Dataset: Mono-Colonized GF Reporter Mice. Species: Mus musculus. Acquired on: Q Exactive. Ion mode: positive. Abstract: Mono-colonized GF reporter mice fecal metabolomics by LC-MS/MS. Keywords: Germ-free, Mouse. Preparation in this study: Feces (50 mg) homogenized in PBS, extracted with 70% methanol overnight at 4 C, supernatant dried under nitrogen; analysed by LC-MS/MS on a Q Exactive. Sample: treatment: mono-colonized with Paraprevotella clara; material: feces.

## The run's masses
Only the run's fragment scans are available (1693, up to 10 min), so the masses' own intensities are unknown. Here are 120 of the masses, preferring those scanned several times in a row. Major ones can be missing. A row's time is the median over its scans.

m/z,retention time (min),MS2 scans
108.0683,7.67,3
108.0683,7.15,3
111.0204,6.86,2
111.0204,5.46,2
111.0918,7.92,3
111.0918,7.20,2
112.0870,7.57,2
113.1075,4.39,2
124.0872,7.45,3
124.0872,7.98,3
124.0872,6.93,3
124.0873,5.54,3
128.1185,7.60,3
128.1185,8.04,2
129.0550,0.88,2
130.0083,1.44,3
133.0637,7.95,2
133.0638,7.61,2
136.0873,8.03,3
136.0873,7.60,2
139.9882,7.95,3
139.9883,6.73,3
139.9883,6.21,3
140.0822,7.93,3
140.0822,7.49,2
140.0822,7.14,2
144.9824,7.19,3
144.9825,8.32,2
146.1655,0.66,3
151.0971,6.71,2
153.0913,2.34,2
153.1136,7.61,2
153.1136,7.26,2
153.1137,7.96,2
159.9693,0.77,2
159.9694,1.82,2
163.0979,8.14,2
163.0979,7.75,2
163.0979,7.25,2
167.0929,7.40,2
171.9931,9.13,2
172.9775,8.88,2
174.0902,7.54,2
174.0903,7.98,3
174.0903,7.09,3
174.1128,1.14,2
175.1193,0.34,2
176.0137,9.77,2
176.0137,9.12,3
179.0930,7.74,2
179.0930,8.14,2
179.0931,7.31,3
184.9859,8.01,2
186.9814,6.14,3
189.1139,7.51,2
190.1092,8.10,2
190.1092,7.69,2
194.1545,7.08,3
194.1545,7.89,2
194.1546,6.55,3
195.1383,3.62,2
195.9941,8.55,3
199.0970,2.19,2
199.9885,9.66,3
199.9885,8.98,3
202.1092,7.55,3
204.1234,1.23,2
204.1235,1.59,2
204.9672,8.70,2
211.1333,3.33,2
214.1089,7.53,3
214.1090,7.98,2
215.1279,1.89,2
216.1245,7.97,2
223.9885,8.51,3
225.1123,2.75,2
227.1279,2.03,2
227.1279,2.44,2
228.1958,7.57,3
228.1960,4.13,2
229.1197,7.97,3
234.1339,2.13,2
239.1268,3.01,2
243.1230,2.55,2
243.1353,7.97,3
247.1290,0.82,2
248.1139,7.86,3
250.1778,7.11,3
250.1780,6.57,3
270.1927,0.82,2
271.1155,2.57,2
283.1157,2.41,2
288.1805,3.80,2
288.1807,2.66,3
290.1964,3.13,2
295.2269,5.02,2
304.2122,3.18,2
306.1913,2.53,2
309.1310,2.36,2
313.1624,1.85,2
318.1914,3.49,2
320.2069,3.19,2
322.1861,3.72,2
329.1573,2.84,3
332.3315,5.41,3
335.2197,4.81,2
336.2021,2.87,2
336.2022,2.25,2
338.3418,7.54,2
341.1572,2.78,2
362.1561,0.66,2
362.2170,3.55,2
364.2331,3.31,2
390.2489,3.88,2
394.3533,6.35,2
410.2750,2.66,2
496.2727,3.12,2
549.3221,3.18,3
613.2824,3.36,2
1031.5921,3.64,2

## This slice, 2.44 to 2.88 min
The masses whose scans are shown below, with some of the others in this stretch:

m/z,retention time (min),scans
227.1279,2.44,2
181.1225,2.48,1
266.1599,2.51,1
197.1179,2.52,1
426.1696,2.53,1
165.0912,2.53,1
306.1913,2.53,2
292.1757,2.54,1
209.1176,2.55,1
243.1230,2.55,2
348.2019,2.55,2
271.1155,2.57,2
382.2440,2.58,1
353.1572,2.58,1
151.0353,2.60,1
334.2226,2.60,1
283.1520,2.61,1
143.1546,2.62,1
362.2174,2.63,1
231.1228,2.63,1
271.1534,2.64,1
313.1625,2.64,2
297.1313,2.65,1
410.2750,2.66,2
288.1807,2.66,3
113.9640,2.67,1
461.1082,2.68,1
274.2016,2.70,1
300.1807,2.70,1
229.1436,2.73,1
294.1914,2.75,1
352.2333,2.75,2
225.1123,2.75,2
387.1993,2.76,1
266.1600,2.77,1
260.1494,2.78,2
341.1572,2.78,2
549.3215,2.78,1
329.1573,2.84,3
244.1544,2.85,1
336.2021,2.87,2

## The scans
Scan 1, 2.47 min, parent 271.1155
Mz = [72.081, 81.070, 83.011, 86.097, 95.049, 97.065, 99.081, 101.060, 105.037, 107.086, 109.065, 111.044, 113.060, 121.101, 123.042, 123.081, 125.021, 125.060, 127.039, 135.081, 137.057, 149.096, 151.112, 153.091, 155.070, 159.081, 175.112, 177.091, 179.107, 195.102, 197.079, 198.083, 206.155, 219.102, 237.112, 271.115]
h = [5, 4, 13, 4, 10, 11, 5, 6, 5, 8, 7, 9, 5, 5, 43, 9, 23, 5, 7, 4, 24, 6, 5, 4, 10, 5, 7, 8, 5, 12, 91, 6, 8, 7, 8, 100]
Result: Likely formula C11H20O6 ([M+Na]+, ion C11H20NaO6+). Estimated probability 0.76.
Annotated peaks: 81.070 = C6H9+; 83.011 = C2H4NaO2+; 95.049 = C6H7O+; 97.065 = C6H9O+; 99.081 = C6H11O+; 101.060 = C5H9O2+; 107.086 = C8H11+; 109.065 = C7H9O+; 111.044 = C6H7O2+; 113.060 = C6H9O2+; 121.101 = C9H13+; 123.042 = C5H8NaO2+; 123.081 = C8H11O+; 125.021 = C4H6NaO3+; 125.060 = C7H9O2+; 127.039 = C6H7O3+; 135.081 = C9H11O+; 137.057 = C6H10NaO2+; 149.096 = C10H13O+; 151.112 = C10H15O+; 153.091 = C9H13O2+; 155.070 = C8H11O3+; 177.091 = C11H13O2+; 179.107 = C11H15O2+; 195.102 = C11H15O3+; 197.079 = C8H14NaO4+; 271.115 = precursor

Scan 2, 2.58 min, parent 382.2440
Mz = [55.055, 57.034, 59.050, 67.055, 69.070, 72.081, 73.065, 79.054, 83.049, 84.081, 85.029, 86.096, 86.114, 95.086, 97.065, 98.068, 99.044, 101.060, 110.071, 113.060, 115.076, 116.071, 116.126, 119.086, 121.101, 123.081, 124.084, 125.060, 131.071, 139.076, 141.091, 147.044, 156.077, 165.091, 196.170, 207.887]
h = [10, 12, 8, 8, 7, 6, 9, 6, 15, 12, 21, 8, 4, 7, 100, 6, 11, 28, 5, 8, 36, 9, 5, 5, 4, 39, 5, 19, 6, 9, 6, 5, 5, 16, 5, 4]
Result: Likely formula C17H32O8 ([M+NH4]+, ion C17H36NO8+). Estimated probability 0.79.
Annotated peaks: 55.055 = C4H7+; 57.034 = C3H5O+; 59.050 = C3H7O+; 67.055 = C5H7+; 69.070 = C5H9+; 73.065 = C4H9O+; 79.054 = C6H7+; 83.049 = C5H7O+; 85.029 = C4H5O2+; 95.086 = C7H11+; 97.065 = C6H9O+; 99.044 = C5H7O2+; 101.060 = C5H9O2+; 113.060 = C6H9O2+; 115.076 = C6H11O2+; 119.086 = C9H11+; 121.101 = C9H13+; 123.081 = C8H11O+; 125.060 = C7H9O2+; 131.071 = C6H11O3+; 139.076 = C8H11O2+; 141.091 = C8H13O2+; 147.044 = C9H7O2+; 165.091 = C10H13O2+; 196.170 = C12H22NO+

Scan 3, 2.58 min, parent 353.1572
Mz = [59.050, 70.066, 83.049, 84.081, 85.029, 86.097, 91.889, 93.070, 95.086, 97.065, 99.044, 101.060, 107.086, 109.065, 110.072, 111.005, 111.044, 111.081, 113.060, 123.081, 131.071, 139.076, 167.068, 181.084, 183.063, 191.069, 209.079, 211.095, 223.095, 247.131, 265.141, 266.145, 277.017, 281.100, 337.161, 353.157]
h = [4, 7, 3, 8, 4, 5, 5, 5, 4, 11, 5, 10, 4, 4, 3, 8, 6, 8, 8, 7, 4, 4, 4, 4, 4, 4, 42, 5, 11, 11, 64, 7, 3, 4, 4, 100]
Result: Small ions: 131.071 C6H11O3+, 123.081 C8H11O+, 113.060 C6H9O2+, 111.081 C7H11O+, 111.044 C6H7O2+, 110.072 C5H8N3+, 109.065 C7H9O+, 107.086 C8H11+, 101.060 C5H9O2+, 99.044 C5H7O2+, 97.065 C6H9O+, 95.086 C7H11+, 93.070 C7H9+, 86.097 C5H12N+, 85.029 C4H5O2+, 84.081 C5H10N+, 70.066 C4H8N+, 59.050 C3H7O+. Tentative formulas, best first: C14H21N6O5+ 0.31.

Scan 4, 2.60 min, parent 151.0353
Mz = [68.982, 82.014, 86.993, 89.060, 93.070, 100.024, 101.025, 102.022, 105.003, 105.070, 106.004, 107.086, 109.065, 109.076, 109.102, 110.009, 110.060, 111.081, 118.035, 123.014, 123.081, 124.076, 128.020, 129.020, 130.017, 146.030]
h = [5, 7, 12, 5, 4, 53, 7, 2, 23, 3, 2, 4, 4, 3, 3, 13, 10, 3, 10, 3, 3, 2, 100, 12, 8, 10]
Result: Likely magnesium adduct ion: MgC5H7N2O2+. Estimated probability 0.79.

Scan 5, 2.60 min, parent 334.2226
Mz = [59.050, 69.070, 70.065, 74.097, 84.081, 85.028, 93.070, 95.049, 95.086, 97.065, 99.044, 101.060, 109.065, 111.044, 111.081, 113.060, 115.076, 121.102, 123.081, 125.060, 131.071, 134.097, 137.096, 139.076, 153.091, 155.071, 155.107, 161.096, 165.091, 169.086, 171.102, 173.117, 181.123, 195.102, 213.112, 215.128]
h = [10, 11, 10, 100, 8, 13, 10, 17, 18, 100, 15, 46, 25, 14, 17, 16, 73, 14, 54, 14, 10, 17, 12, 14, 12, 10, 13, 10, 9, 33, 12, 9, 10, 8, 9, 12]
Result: Best ion formula, uncertain: C16H32NO6+. Estimated probability 0.80.
Annotated peaks: 59.050 = C3H7O+; 69.070 = C5H9+; 85.028 = C4H5O2+; 93.070 = C7H9+; 95.049 = C6H7O+; 95.086 = C7H11+; 97.065 = C6H9O+; 99.044 = C5H7O2+; 101.060 = C5H9O2+; 109.065 = C7H9O+; 111.044 = C6H7O2+; 111.081 = C7H11O+; 113.060 = C6H9O2+; 115.076 = C6H11O2+; 121.102 = C9H13+; 123.081 = C8H11O+; 125.060 = C7H9O2+; 131.071 = C6H11O3+; 137.096 = C9H13O+; 139.076 = C8H11O2+; 153.091 = C9H13O2+; 155.071 = C8H11O3+; 155.107 = C9H15O2+; 161.096 = C11H13O+; 165.091 = C10H13O2+; 169.086 = C9H13O3+; 171.102 = C9H15O3+; 173.117 = C9H17O3+; 181.123 = C11H17O2+; 215.128 = C11H19O4+

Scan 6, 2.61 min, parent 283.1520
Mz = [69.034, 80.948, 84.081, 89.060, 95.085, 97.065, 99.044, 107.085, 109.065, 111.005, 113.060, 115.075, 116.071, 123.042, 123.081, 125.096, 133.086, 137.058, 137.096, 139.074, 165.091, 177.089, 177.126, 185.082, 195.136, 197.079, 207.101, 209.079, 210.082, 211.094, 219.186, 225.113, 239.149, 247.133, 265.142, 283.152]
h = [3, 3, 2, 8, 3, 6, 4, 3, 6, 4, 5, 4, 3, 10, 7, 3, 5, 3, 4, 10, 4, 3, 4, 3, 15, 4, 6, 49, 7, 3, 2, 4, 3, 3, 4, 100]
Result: Likely formula C13H24O5 ([M+Na]+, ion C13H24NaO5+). Estimated probability 0.78.
Annotated peaks: 69.034 = C4H5O+; 89.060 = C4H9O2+; 95.085 = C7H11+; 97.065 = C6H9O+; 99.044 = C5H7O2+; 107.085 = C8H11+; 109.065 = C7H9O+; 111.005 = C3H4NaO3+; 113.060 = C6H9O2+; 115.075 = C6H11O2+; 123.042 = C5H8NaO2+; 123.081 = C8H11O+; 125.096 = C8H13O+; 133.086 = C6H13O3+; 137.058 = C6H10NaO2+; 137.096 = C9H13O+; 139.074 = C6H12NaO2+; 165.091 = C10H13O2+; 177.089 = C9H14NaO2+; 177.126 = C10H18NaO+; 185.082 = C9H13O4+; 195.136 = C10H20NaO2+; 197.079 = C8H14NaO4+; 209.079 = C9H14NaO4+; 211.094 = C9H16NaO4+; 265.142 = C13H22NaO4+; 283.152 = precursor

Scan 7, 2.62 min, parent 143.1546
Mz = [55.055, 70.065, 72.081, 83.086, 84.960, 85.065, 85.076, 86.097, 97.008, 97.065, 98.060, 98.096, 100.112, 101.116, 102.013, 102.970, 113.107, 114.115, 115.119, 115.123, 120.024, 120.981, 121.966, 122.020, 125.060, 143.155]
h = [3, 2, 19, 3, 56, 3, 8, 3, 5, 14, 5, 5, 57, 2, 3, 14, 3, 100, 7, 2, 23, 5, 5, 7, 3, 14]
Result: Likely formula C8H18N2 ([M+H]+, ion C8H19N2+). Estimated probability 0.73.
Annotated peaks: 72.081 = C4H10N+; 85.076 = C4H9N2+; 98.096 = C6H12N+; 100.112 = C6H14N+; 143.155 = precursor

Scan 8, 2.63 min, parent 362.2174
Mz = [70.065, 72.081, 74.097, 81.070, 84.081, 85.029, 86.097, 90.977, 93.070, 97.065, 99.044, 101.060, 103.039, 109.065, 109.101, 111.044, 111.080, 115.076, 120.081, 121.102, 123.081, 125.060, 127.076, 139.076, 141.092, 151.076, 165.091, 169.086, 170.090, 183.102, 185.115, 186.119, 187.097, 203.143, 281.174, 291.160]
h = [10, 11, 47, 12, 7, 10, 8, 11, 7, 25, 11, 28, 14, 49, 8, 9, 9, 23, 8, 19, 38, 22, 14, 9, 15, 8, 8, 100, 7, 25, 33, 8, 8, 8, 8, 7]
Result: Best ion formula, uncertain: C17H32NO7+. Estimated probability 0.80.
Annotated peaks: 81.070 = C6H9+; 85.029 = C4H5O2+; 93.070 = C7H9+; 97.065 = C6H9O+; 99.044 = C5H7O2+; 101.060 = C5H9O2+; 103.039 = C4H7O3+; 109.065 = C7H9O+; 109.101 = C8H13+; 111.044 = C6H7O2+; 111.080 = C7H11O+; 115.076 = C6H11O2+; 121.102 = C9H13+; 123.081 = C8H11O+; 125.060 = C7H9O2+; 127.076 = C7H11O2+; 139.076 = C8H11O2+; 141.092 = C8H13O2+; 151.076 = C9H11O2+; 165.091 = C10H13O2+; 169.086 = C9H13O3+; 183.102 = C10H15O3+; 187.097 = C9H15O4+; 203.143 = C14H19O+; 281.174 = C16H25O4+; 291.160 = C17H23O4+

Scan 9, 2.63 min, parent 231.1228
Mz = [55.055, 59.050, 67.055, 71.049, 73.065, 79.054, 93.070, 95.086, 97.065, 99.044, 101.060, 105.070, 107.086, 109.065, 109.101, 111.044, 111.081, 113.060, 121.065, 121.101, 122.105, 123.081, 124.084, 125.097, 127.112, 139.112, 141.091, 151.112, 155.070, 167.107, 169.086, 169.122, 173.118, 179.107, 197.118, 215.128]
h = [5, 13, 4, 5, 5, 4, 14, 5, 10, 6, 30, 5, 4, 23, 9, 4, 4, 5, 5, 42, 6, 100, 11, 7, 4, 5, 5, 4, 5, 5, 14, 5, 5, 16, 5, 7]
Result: Appears at about the same time as scan 1, and the two masses fit one molecule, C11H20O6, as [M+Na]+ there and [M+H-H2O]+ here. That would make the ion C11H19O5+.
Annotated peaks: 55.055 = C4H7+; 59.050 = C3H7O+; 71.049 = C4H7O+; 73.065 = C4H9O+; 93.070 = C7H9+; 95.086 = C7H11+; 97.065 = C6H9O+; 99.044 = C5H7O2+; 101.060 = C5H9O2+; 105.070 = C8H9+; 109.065 = C7H9O+; 109.101 = C8H13+; 111.081 = C7H11O+; 113.060 = C6H9O2+; 121.065 = C8H9O+; 121.101 = C9H13+; 123.081 = C8H11O+; 125.097 = C8H13O+; 139.112 = C9H15O+; 141.091 = C8H13O2+; 155.070 = C8H11O3+; 167.107 = C10H15O2+; 169.086 = C9H13O3+; 169.122 = C10H17O2+; 173.118 = C9H17O3+

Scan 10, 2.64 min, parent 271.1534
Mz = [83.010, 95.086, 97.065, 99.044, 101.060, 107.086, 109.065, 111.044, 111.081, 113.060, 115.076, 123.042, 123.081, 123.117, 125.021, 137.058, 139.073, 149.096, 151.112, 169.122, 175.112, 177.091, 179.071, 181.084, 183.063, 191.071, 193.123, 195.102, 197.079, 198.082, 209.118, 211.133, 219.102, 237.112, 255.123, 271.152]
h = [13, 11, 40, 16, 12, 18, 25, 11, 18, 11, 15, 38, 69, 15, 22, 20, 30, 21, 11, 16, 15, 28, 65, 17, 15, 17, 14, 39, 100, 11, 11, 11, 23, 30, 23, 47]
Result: Best ion formula, uncertain: C14H23O5+. Another ion of the same compound would help confirm this. Estimated probability 0.74.
Annotated peaks: 95.086 = C7H11+; 97.065 = C6H9O+; 99.044 = C5H7O2+; 101.060 = C5H9O2+; 107.086 = C8H11+; 109.065 = C7H9O+; 111.044 = C6H7O2+; 111.081 = C7H11O+; 113.060 = C6H9O2+; 115.076 = C6H11O2+; 123.081 = C8H11O+; 123.117 = C9H15+; 149.096 = C10H13O+; 151.112 = C10H15O+; 169.122 = C10H17O2+; 175.112 = C12H15O+; 177.091 = C11H13O2+; 191.071 = C11H11O3+; 193.123 = C12H17O2+; 195.102 = C11H15O3+; 209.118 = C12H17O3+; 211.133 = C12H19O3+; 219.102 = C13H15O3+; 237.112 = C13H17O4+; 255.123 = C13H19O5+; 271.152 = precursor

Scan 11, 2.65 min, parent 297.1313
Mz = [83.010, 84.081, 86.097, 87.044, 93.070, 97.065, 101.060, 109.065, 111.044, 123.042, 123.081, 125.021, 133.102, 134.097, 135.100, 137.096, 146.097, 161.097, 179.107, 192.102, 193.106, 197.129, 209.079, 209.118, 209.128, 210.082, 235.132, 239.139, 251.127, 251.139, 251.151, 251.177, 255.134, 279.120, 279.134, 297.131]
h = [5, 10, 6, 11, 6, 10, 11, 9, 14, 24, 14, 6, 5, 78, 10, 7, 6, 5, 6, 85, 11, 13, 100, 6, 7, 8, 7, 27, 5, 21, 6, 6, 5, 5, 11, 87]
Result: Small ions: 146.097 C10H12N+, 137.096 C9H13O+, 134.097 C9H12N+, 133.102 C10H13+, 123.081 C8H11O+, 111.044 C6H7O2+, 109.065 C7H9O+, 101.060 C5H9O2+, 97.065 C6H9O+, 93.070 C7H9+, 87.044 C4H7O2+, 86.097 C5H12N+, 84.081 C5H10N+.

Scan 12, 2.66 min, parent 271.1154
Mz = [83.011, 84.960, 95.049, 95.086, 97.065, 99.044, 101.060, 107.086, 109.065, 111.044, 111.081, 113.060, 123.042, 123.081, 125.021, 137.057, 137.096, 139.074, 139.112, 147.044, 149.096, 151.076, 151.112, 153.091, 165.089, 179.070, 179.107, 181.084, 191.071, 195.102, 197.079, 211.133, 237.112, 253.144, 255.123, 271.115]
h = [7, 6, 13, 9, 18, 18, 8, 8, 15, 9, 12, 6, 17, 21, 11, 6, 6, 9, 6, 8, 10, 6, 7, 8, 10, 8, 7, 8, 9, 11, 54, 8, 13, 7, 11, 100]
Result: Likely formula C11H20O6 ([M+Na]+, ion C11H20NaO6+). This scan alone may not settle the call. Estimated probability 0.71.
Annotated peaks: 83.011 = C2H4NaO2+; 95.049 = C6H7O+; 95.086 = C7H11+; 97.065 = C6H9O+; 99.044 = C5H7O2+; 101.060 = C5H9O2+; 107.086 = C8H11+; 109.065 = C7H9O+; 111.044 = C6H7O2+; 111.081 = C7H11O+; 113.060 = C6H9O2+; 123.042 = C5H8NaO2+; 123.081 = C8H11O+; 125.021 = C4H6NaO3+; 137.057 = C6H10NaO2+; 137.096 = C9H13O+; 139.074 = C6H12NaO2+; 139.112 = C9H15O+; 147.044 = C9H7O2+; 149.096 = C10H13O+; 151.076 = C9H11O2+; 151.112 = C10H15O+; 153.091 = C9H13O2+; 165.089 = C8H14NaO2+; 179.070 = C10H11O3+; 179.107 = C11H15O2+; 181.084 = C8H14NaO3+; 195.102 = C11H15O3+; 197.079 = C8H14NaO4+; 271.115 = precursor

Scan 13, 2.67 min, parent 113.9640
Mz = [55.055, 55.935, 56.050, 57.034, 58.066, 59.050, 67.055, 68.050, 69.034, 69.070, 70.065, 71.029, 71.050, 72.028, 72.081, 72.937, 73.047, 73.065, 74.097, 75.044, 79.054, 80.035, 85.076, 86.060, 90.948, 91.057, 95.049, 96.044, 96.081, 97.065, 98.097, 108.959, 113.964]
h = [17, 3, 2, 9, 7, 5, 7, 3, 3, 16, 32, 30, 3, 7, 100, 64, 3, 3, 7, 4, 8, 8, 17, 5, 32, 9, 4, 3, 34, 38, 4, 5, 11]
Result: No annotation.

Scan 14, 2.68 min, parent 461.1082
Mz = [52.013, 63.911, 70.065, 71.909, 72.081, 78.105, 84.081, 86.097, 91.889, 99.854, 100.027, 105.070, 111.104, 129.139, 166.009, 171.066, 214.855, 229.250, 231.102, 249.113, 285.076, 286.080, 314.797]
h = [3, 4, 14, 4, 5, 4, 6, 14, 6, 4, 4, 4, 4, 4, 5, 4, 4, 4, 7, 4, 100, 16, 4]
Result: Precursor loses C6H8O6 to 285.076. Small ions: 86.097 C5H12N+, 84.081 C5H10N+, 70.065 C4H8N+.

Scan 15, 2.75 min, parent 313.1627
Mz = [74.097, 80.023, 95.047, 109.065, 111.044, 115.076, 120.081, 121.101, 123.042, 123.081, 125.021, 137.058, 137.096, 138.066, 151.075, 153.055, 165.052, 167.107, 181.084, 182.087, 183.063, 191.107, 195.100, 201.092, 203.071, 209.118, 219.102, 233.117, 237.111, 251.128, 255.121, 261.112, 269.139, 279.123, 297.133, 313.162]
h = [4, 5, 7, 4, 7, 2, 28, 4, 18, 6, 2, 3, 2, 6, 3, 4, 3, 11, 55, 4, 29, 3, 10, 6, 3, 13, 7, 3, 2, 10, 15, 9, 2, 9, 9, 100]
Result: Small ions: 153.055 C8H9O3+, 123.081 C8H11O+, 121.101 C9H13+, 120.081 C8H10N+, 111.044 C6H7O2+, 109.065 C7H9O+, 74.097 C4H12N+.

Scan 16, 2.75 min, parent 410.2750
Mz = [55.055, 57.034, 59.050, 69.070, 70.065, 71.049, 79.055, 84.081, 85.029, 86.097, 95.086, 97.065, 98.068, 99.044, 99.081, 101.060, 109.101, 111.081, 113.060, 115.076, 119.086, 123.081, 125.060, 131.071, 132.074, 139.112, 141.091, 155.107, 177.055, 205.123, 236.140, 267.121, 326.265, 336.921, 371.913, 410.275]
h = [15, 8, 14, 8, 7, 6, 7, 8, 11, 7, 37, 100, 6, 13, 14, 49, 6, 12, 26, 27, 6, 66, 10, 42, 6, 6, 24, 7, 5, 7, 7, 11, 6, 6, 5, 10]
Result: Likely formula C19H36O8 ([M+NH4]+, ion C19H40NO8+). Estimated probability 0.79.
Annotated peaks: 55.055 = C4H7+; 57.034 = C3H5O+; 59.050 = C3H7O+; 69.070 = C5H9+; 71.049 = C4H7O+; 79.055 = C6H7+; 85.029 = C4H5O2+; 95.086 = C7H11+; 97.065 = C6H9O+; 99.044 = C5H7O2+; 99.081 = C6H11O+; 101.060 = C5H9O2+; 109.101 = C8H13+; 111.081 = C7H11O+; 113.060 = C6H9O2+; 115.076 = C6H11O2+; 119.086 = C9H11+; 123.081 = C8H11O+; 125.060 = C7H9O2+; 131.071 = C6H11O3+; 139.112 = C9H15O+; 141.091 = C8H13O2+; 155.107 = C9H15O2+; 177.055 = C10H9O3+; 205.123 = C13H17O2+; 410.275 = precursor

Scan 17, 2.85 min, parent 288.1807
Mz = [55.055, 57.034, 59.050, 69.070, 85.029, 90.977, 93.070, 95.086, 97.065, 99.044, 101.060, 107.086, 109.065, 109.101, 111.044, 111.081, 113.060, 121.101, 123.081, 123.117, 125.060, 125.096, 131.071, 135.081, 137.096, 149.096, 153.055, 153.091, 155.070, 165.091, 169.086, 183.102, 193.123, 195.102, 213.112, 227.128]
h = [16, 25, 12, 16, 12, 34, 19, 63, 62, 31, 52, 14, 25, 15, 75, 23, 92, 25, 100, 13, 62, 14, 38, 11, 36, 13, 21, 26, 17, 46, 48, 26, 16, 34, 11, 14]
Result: Likely formula C14H22O5 ([M+NH4]+, ion C14H26NO5+). Estimated probability 0.78.
Annotated peaks: 55.055 = C4H7+; 57.034 = C3H5O+; 59.050 = C3H7O+; 69.070 = C5H9+; 85.029 = C4H5O2+; 93.070 = C7H9+; 95.086 = C7H11+; 97.065 = C6H9O+; 99.044 = C5H7O2+; 101.060 = C5H9O2+; 107.086 = C8H11+; 109.065 = C7H9O+; 109.101 = C8H13+; 111.044 = C6H7O2+; 111.081 = C7H11O+; 113.060 = C6H9O2+; 121.101 = C9H13+; 123.081 = C8H11O+; 123.117 = C9H15+; 125.060 = C7H9O2+; 125.096 = C8H13O+; 131.071 = C6H11O3+; 135.081 = C9H11O+; 137.096 = C9H13O+; 149.096 = C10H13O+; 153.055 = C8H9O3+; 153.091 = C9H13O2+; 155.070 = C8H11O3+; 169.086 = C9H13O3+; 183.102 = C10H15O3+; 193.123 = C12H17O2+; 195.102 = C11H15O3+; 213.112 = C11H17O4+; 227.128 = C12H19O4+

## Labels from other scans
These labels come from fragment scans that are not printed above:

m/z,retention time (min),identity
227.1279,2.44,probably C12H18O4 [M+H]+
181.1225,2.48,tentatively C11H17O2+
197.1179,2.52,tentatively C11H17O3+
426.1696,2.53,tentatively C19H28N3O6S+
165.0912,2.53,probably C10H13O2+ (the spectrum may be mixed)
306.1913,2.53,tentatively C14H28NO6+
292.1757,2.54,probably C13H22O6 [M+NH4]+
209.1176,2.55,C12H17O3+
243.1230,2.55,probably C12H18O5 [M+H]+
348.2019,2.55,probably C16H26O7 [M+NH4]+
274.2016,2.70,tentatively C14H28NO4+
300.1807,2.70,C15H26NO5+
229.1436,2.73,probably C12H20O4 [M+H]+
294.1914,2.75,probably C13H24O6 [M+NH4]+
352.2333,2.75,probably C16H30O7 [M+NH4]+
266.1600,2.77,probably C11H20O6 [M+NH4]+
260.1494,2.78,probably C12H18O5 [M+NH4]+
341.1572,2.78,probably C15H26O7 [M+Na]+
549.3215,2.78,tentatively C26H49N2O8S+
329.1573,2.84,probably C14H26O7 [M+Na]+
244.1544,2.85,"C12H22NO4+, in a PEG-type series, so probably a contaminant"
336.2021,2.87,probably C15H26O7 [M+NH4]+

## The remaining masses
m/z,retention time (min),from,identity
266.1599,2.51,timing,probably [M+NH4]+ of the molecule that gives 271.1155 (C11H20O6)
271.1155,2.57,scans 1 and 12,probably C11H20O6 [M+Na]+
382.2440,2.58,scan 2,probably C17H32O8 [M+NH4]+
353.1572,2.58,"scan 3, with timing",probably [M+Na]+ of the molecule that gives 348.2019 (C16H26O7)
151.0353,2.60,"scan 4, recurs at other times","probably a magnesium adduct ion (perhaps background, or a peak's tail)"
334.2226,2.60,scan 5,tentatively C16H32NO6+
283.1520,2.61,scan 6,probably C13H24O5 [M+Na]+
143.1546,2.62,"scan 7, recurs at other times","probably C8H18N2 [M+H]+ (perhaps background, or a peak's tail)"
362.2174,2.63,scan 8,tentatively C17H32NO7+
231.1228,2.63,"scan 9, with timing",probably [M+H-H2O]+ of the molecule that gives 271.1155 (C11H20O6)
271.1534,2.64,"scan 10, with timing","probably [M+H]+ of the molecule that gives 288.1807 (C14H22O5), in a PEG-type series, so probably a contaminant"
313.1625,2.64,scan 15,unknown
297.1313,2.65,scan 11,unknown
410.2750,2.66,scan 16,probably C19H36O8 [M+NH4]+
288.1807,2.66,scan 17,"probably C14H22O5 [M+NH4]+, in a PEG-type series, so probably a contaminant"
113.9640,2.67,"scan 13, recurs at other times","unknown (perhaps background, or a peak's tail)"
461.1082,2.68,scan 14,unknown
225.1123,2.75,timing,probably [M+H-H2O]+ of the molecule that gives 260.1494 (C12H18O5)
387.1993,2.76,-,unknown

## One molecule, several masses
- At 2.55 min, 2 masses probably come from one molecule, C16H26O7: 348.2019 [M+NH4]+ and 353.1572 [M+Na]+.
- At 2.57 min, 3 masses probably come from one molecule, C11H20O6: 271.1155 [M+Na]+, 266.1599 [M+NH4]+ and 231.1228 [M+H-H2O]+.
- At 2.66 min, 2 masses probably come from one molecule, C14H22O5, in a PEG-type series, so probably a contaminant: 288.1807 [M+NH4]+ and 271.1534 [M+H]+.
- At 2.78 min, 2 masses probably come from one molecule, C12H18O5: 260.1494 [M+NH4]+ and 225.1123 [M+H-H2O]+.